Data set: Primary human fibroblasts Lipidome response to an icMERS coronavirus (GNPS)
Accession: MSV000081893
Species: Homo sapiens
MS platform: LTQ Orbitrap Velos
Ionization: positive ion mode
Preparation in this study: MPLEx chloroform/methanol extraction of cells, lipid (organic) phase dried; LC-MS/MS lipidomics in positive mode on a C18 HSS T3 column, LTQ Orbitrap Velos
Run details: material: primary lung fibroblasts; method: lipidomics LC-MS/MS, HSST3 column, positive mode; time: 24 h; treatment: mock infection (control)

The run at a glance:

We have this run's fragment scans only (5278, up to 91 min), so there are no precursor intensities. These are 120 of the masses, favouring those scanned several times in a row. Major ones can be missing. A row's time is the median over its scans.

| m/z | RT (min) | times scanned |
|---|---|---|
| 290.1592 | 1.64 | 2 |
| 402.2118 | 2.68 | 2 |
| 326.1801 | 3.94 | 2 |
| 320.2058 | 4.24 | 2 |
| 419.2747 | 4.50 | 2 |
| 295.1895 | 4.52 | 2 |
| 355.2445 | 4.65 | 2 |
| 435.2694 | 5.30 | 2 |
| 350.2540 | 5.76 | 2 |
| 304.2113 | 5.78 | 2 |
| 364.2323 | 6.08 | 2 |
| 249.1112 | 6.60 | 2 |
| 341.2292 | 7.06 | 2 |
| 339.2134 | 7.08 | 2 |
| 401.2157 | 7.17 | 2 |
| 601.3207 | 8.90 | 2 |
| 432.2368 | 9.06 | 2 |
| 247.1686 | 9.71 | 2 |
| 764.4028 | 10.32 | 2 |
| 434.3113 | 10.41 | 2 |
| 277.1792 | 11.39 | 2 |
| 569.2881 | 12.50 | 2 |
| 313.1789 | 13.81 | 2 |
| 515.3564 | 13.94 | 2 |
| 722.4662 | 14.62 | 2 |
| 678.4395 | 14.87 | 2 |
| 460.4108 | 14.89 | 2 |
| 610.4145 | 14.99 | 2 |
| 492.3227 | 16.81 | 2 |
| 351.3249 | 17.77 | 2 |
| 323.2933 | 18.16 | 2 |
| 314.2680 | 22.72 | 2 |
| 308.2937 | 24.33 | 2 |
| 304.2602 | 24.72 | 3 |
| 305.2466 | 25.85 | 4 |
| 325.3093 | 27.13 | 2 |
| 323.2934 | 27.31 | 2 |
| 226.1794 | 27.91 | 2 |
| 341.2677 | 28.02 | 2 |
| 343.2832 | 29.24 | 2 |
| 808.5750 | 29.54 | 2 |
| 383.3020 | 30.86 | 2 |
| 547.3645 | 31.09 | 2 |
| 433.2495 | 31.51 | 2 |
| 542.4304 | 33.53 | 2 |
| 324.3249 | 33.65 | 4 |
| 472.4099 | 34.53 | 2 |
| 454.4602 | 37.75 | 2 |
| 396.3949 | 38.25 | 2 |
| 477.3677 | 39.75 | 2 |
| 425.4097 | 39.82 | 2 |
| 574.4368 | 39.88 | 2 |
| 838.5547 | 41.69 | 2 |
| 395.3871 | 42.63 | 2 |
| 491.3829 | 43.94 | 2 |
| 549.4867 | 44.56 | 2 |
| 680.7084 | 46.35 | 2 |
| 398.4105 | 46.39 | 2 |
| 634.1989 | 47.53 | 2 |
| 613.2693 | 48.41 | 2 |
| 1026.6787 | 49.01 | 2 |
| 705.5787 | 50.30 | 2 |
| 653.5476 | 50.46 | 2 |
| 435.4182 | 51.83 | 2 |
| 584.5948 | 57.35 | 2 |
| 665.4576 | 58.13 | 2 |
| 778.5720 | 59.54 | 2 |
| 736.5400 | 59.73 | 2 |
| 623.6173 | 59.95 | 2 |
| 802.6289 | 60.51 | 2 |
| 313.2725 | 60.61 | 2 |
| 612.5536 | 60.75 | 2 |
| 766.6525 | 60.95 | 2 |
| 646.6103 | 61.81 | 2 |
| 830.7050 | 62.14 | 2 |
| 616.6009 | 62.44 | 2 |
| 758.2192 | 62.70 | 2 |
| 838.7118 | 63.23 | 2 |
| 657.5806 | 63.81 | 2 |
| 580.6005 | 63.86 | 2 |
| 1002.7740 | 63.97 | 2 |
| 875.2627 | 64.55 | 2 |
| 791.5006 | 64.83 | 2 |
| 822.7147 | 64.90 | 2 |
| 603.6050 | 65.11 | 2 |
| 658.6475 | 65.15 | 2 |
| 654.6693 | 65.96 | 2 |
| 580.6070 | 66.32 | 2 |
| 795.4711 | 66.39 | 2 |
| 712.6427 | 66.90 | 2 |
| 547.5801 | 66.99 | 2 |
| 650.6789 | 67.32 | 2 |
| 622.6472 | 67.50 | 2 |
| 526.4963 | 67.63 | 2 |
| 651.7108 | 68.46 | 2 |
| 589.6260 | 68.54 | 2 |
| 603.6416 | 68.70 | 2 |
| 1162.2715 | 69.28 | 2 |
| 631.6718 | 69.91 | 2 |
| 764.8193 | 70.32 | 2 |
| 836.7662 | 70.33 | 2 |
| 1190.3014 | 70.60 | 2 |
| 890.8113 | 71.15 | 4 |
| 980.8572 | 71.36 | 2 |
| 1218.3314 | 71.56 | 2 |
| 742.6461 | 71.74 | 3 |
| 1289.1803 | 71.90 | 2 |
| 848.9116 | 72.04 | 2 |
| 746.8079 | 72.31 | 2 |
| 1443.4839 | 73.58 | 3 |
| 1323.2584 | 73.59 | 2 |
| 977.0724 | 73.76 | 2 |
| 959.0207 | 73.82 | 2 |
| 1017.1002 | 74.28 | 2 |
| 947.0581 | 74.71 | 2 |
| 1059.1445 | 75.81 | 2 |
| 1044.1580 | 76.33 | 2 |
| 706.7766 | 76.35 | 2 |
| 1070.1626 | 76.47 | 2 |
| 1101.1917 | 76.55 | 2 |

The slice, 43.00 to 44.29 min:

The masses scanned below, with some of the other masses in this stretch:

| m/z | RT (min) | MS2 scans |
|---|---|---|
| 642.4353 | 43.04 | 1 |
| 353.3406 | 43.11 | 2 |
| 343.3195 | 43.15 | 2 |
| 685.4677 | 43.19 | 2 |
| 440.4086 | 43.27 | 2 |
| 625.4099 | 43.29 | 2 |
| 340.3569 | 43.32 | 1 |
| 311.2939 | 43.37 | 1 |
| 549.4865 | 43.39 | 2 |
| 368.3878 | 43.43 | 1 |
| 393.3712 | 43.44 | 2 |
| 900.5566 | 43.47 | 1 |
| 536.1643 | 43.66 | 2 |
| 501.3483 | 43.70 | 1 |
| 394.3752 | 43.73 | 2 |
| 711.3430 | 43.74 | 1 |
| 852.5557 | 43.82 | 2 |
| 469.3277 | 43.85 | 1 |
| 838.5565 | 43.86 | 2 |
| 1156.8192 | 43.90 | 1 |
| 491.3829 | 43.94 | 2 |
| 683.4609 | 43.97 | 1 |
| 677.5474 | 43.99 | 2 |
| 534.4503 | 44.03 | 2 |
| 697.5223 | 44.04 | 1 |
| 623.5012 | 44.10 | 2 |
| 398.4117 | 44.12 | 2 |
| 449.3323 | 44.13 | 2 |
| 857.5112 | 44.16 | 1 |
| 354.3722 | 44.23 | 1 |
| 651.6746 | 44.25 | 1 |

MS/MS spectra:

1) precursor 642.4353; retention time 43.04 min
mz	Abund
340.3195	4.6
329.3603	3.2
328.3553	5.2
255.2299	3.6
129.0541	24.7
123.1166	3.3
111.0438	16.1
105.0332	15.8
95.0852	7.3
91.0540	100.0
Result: Ion C38H60NO7+, likely [M+NH4]+ of C38H56O7; structure open.
Chance of each structure for C38H56O7 [M+NH4]+:
  CCCCCCCCCCCCCCCCCC(=O)OCC(O)C1OC(c2ccccc2)OC2COC(c3ccccc3)OC21, p=7%
  CC(C)CCCCCCCCCCCCCCC(=O)OCC(O)C1OC(c2ccccc2)OC2COC(c3ccccc3)OC21, p=4%
  none of these, p=89%
Peak formulas, by exact mass:
  91.0540: C7H7+
  95.0852: C7H11+
  105.0332: C7H5O+
  111.0438: C6H7O2+
  129.0541: C6H9O3+
  328.3553: C21H46NO+
  340.3195: C21H42NO2+

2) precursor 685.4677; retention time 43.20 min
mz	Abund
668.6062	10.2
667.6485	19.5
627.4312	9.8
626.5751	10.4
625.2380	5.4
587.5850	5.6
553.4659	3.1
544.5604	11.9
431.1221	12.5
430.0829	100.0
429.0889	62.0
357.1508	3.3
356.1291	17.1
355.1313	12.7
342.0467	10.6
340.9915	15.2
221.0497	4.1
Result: Reads as siloxane background ion. A better scan would help confirm this.

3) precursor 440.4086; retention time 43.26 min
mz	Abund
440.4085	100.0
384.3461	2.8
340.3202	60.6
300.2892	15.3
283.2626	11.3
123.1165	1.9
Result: Ion C27H54NO3+, likely [M+H]+ of C27H53NO3; structure open.
Chance of each structure for C27H53NO3 [M+H]+:
  CCCCCCCCCCCCCCCC(=O)OCCN1C(C)(C)CC(O)CC1(C)C (in silico), p=20%
  none of these, p=80%
Peak formulas, by exact mass:
  283.2626: C18H35O2+
  300.2892: C18H38NO2+
  340.3202: C21H42NO2+
  384.3461: C23H46NO3+
  440.4085: precursor

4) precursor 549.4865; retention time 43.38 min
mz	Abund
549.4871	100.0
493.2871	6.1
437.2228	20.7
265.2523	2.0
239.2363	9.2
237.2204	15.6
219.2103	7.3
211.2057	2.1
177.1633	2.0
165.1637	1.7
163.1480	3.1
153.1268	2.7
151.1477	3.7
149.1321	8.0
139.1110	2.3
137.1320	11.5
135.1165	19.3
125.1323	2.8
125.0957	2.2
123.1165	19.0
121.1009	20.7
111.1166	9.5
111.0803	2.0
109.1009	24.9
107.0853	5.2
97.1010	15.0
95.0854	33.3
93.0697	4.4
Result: Ion C35H65O4+, likely [M+H-H2O]+ of C35H66O5; structure open. Class: Glycerolipids.
Peak formulas, by exact mass:
  93.0697: C7H9+
  95.0854: C7H11+
  97.1010: C7H13+
  107.0853: C8H11+
  109.1009: C8H13+
  111.0803: C7H11O+
  111.1166: C8H15+
  121.1009: C9H13+
  123.1165: C9H15+
  125.0957: C8H13O+
  125.1323: C9H17+
  135.1165: C10H15+
  137.1320: C10H17+
  139.1110: C9H15O+
  149.1321: C11H17+
  151.1477: C11H19+
  153.1268: C10H17O+
  163.1480: C12H19+
  165.1637: C12H21+
  177.1633: C13H21+
  211.2057: C14H27O+
  219.2103: C16H27+
  237.2204: C16H29O+
  239.2363: C16H31O+
  265.2523: C18H33O+
  549.4871: precursor

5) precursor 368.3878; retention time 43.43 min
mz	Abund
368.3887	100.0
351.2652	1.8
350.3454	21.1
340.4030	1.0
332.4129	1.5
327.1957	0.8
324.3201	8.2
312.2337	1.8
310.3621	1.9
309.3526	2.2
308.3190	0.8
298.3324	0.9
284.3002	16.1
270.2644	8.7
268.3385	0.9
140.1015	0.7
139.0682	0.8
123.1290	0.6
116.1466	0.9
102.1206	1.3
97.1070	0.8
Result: Ion formula C24H50NO+; adduct and structure open. A better scan would help confirm this.

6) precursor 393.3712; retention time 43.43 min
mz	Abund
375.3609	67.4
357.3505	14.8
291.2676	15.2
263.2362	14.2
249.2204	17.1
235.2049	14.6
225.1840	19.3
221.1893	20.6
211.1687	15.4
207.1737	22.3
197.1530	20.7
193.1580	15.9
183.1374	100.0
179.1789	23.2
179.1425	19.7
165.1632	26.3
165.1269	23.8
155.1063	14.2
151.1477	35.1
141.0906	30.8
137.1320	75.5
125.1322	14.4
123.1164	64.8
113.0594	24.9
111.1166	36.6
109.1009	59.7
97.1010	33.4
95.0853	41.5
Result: Best ion formula, uncertain: C26H49O2+.
Peak formulas, by exact mass:
  95.0853: C7H11+
  97.1010: C7H13+
  109.1009: C8H13+
  111.1166: C8H15+
  113.0594: C6H9O2+
  123.1164: C9H15+
  125.1322: C9H17+
  137.1320: C10H17+
  141.0906: C8H13O2+
  151.1477: C11H19+
  155.1063: C9H15O2+
  165.1269: C11H17O+
  165.1632: C12H21+
  179.1425: C12H19O+
  179.1789: C13H23+
  183.1374: C11H19O2+
  193.1580: C13H21O+
  197.1530: C12H21O2+
  207.1737: C14H23O+
  211.1687: C13H23O2+
  221.1893: C15H25O+
  225.1840: C14H25O2+
  235.2049: C16H27O+
  249.2204: C17H29O+
  263.2362: C18H31O+
  291.2676: C20H35O+
  357.3505: C26H45+
  375.3609: C26H47O+

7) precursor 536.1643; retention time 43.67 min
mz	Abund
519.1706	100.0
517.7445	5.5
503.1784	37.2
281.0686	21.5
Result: Reads as siloxane background ion. A better scan would help confirm this.

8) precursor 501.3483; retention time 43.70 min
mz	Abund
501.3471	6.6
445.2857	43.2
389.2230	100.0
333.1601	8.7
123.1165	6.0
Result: Ion C31H50O3P+, likely [M+H]+ of C31H49O3P; structure open. Class: Benzene and substituted derivatives.
Peak formulas, by exact mass:
  123.1165: C9H15+
  333.1601: C19H26O3P+
  389.2230: C23H34O3P+
  445.2857: C27H42O3P+
  501.3471: precursor

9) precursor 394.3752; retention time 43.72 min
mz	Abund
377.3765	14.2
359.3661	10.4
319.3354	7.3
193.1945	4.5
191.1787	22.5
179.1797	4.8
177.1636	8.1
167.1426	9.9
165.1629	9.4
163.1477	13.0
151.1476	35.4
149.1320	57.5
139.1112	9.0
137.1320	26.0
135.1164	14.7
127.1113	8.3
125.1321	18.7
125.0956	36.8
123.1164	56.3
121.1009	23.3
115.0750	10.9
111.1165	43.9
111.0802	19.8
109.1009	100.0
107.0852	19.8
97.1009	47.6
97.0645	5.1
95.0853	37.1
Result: Fragments with one fitting formula: 165.1629 C12H21+, 163.1477 C12H19+, 151.1476 C11H19+, 149.1320 C11H17+, 137.1320 C10H17+, 135.1164 C10H15+, 125.1321 C9H17+, 123.1164 C9H15+, 121.1009 C9H13+, 111.1165 C8H15+, 109.1009 C8H13+, 107.0852 C8H11+, 97.1009 C7H13+, 95.0853 C7H11+.

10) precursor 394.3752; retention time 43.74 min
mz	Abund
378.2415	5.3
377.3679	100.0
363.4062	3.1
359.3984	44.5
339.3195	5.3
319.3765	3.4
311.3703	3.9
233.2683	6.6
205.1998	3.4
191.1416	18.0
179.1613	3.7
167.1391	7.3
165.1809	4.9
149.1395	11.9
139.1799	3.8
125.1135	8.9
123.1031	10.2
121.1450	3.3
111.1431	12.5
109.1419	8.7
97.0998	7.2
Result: Best ion formula, uncertain: C26H49O2+. The selected precursor is its M+1 isotope peak.

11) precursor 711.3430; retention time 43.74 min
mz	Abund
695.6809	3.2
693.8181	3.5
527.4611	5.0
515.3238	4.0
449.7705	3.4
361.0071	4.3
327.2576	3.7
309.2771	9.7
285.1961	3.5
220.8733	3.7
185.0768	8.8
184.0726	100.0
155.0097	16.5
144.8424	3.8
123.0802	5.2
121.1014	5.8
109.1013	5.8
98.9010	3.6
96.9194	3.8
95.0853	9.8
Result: Fragments with one fitting formula: 123.0802 C8H11O+, 121.1014 C9H13+, 109.1013 C8H13+, 95.0853 C7H11+.

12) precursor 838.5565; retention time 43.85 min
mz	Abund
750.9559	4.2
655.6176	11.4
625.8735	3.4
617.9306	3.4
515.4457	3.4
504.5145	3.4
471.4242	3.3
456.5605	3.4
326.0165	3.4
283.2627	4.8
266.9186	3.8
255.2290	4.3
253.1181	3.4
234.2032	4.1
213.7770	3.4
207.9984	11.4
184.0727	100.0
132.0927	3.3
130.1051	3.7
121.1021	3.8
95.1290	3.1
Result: Likely the lipid PS 40:5 (C46H80NO10P, [M+H]+).
Peak formulas, by exact mass:
  184.0727: C5H15NO4P+
  283.2627: C18H35O2+

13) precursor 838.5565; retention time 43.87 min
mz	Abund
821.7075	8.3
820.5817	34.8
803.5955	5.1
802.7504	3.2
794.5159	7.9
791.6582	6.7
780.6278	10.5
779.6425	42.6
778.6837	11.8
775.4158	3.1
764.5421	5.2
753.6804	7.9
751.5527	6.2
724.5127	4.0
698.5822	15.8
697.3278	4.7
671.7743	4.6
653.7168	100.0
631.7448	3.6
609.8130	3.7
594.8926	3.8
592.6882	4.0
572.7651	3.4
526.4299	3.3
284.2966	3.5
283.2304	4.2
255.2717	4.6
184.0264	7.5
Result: Best ion formula, uncertain: C46H81NO10P+. Some main peaks are unassigned, so the spectrum may be mixed.

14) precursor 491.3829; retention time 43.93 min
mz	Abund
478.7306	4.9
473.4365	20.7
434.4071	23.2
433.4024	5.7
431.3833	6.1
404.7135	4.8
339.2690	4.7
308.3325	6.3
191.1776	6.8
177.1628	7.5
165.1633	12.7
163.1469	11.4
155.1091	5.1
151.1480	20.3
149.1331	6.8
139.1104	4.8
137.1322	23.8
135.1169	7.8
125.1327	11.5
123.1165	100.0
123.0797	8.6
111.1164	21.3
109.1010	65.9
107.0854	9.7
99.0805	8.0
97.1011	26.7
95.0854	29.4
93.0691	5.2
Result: Formula candidates: C29H51N2O4+ 0.53. Under C29H51N2O4+: assigned ions: 177.1628 C13H21+, 165.1633 C12H21+, 163.1469 C12H19+, 151.1480 C11H19+, 137.1322 C10H17+, 135.1169 C10H15+, 125.1327 C9H17+, 123.1165 C9H15+, 123.0797 C8H11O+, 111.1164 C8H15+, 109.1010 C8H13+, 107.0854 C8H11+, 99.0805 C6H11O+, 97.1011 C7H13+, 95.0854 C7H11+, 93.0691 C7H9+.

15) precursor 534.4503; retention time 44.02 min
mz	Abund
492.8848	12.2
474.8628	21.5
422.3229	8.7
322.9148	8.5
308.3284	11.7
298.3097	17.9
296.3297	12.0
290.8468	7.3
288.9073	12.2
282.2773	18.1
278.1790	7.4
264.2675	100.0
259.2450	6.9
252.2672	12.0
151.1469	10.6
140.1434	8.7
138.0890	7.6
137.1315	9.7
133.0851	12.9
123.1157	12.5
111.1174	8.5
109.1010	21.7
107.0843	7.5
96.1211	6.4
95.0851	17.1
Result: Ion C33H60NO4+, likely [M+H]+ of C33H59NO4; structure open.
Chance of each structure for C33H59NO4 [M+H]+:
  CCCCCCCCCCCCCCC(O)C(O)C(CO)NC(=O)CCCCCCCCc1ccccc1 (in silico), p=15%
  none of these, p=85%
Peak formulas, by exact mass:
  95.0851: C7H11+
  107.0843: C8H11+
  109.1010: C8H13+
  111.1174: C8H15+
  123.1157: C9H15+
  137.1315: C10H17+
  140.1434: C9H18N+
  151.1469: C11H19+
  252.2672: C17H34N+
  264.2675: C18H34N+
  282.2773: C18H36NO+
  296.3297: C20H42N+
  298.3097: C19H40NO+

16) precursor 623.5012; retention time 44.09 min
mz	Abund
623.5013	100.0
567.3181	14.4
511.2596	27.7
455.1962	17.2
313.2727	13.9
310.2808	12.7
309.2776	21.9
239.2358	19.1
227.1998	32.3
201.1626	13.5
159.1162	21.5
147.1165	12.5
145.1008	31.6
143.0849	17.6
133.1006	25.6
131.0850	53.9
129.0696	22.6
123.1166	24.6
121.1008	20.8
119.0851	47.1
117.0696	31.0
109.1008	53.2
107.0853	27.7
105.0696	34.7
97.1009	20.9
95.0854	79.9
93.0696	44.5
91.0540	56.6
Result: Ion C41H67O4+, likely [M+H-H2O]+ of C41H68O5; structure open. Class: Glycerolipids.
Peak formulas, by exact mass:
  91.0540: C7H7+
  93.0696: C7H9+
  95.0854: C7H11+
  97.1009: C7H13+
  105.0696: C8H9+
  107.0853: C8H11+
  109.1008: C8H13+
  117.0696: C9H9+
  119.0851: C9H11+
  121.1008: C9H13+
  123.1166: C9H15+
  129.0696: C10H9+
  131.0850: C10H11+
  133.1006: C10H13+
  143.0849: C11H11+
  145.1008: C11H13+
  147.1165: C11H15+
  159.1162: C12H15+
  201.1626: C15H21+
  227.1998: C14H27O2+
  239.2358: C16H31O+
  309.2776: C20H37O2+
  313.2727: C19H37O3+
  623.5013: precursor

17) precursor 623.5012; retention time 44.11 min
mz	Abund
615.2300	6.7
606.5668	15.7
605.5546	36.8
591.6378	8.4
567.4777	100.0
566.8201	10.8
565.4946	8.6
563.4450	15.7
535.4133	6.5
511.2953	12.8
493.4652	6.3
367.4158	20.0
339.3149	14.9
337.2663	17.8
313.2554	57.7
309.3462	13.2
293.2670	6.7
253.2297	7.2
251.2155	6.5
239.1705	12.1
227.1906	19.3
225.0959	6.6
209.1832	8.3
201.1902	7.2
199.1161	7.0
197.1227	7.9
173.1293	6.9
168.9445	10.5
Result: Ion formula C41H67O4+; adduct and structure open. A better scan would help confirm this.

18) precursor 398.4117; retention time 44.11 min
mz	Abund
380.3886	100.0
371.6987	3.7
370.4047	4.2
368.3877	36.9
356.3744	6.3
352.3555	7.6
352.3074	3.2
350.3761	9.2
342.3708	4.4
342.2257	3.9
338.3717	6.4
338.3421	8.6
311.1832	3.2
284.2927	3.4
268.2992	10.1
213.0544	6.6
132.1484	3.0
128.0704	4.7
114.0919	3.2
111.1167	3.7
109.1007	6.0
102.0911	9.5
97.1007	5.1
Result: Fragments with one fitting formula: 109.1007 C8H13+, 102.0911 C5H12NO+, 97.1007 C7H13+.

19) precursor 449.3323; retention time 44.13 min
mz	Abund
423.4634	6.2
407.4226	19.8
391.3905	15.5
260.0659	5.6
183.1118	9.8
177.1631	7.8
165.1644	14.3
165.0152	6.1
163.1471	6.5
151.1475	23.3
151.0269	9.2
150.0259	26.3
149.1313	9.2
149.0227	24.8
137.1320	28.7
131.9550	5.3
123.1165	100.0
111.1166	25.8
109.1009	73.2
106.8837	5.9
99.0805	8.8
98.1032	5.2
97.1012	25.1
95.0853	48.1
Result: Fragments with one fitting formula: 163.1471 C12H19+, 151.1475 C11H19+, 149.1313 C11H17+, 137.1320 C10H17+, 123.1165 C9H15+, 111.1166 C8H15+, 109.1009 C8H13+, 99.0805 C6H11O+, 97.1012 C7H13+, 95.0853 C7H11+. Formula candidates: C21H45N4O6+ 0.10.

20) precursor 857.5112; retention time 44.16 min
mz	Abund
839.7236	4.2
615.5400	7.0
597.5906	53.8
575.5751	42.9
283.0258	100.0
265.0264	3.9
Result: Best ion formula, uncertain: C43H79NaO13P+. A better scan would help confirm this.

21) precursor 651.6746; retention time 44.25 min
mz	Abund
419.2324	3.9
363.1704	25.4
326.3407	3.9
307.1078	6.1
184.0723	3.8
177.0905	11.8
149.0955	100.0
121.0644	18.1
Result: Best ion formula, uncertain: C42H87N2O2+.
Peak formulas, by exact mass:
  121.0644: C8H9O+
  149.0955: C10H13O+

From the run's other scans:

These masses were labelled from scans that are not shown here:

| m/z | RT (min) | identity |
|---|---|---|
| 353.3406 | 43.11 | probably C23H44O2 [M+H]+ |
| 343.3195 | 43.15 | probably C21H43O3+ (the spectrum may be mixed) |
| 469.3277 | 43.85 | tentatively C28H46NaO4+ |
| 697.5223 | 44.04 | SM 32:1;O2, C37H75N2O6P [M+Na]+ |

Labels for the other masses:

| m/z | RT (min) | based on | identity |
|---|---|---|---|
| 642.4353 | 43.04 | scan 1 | probably C38H56O7 [M+NH4]+ |
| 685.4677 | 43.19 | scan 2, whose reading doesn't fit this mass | unlabelled |
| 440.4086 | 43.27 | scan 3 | probably C27H53NO3 [M+H]+ |
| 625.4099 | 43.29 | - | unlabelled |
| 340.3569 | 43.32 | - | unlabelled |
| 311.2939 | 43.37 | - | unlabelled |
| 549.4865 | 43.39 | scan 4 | probably C35H66O5 [M+H-H2O]+ |
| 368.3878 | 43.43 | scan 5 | probably C24H50NO+ |
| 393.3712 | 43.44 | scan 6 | tentatively C26H49O2+ |
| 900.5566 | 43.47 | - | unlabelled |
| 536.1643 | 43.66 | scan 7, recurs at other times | probably a siloxane background ion (perhaps background, or a peak's tail) |
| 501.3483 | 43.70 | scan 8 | probably C31H49O3P [M+H]+ |
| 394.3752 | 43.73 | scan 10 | perhaps an isotope peak of C26H49O2+ |
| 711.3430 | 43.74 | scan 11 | unlabelled |
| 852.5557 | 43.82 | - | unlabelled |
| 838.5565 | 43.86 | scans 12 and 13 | likely PS 40:5, C46H80NO10P [M+H]+ |
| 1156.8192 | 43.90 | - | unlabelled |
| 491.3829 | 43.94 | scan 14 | unlabelled |
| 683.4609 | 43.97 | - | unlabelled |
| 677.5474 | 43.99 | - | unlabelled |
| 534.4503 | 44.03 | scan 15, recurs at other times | probably C33H59NO4 [M+H]+ (perhaps background, or a peak's tail) |
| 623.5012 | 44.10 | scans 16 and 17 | probably C41H68O5 [M+H-H2O]+ |
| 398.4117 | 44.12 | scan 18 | unlabelled |
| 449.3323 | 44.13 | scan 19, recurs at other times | unlabelled (perhaps background, or a peak's tail) |
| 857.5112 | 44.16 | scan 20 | tentatively C43H79NaO13P+ |
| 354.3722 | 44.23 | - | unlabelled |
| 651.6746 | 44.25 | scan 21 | tentatively C42H87N2O2+ |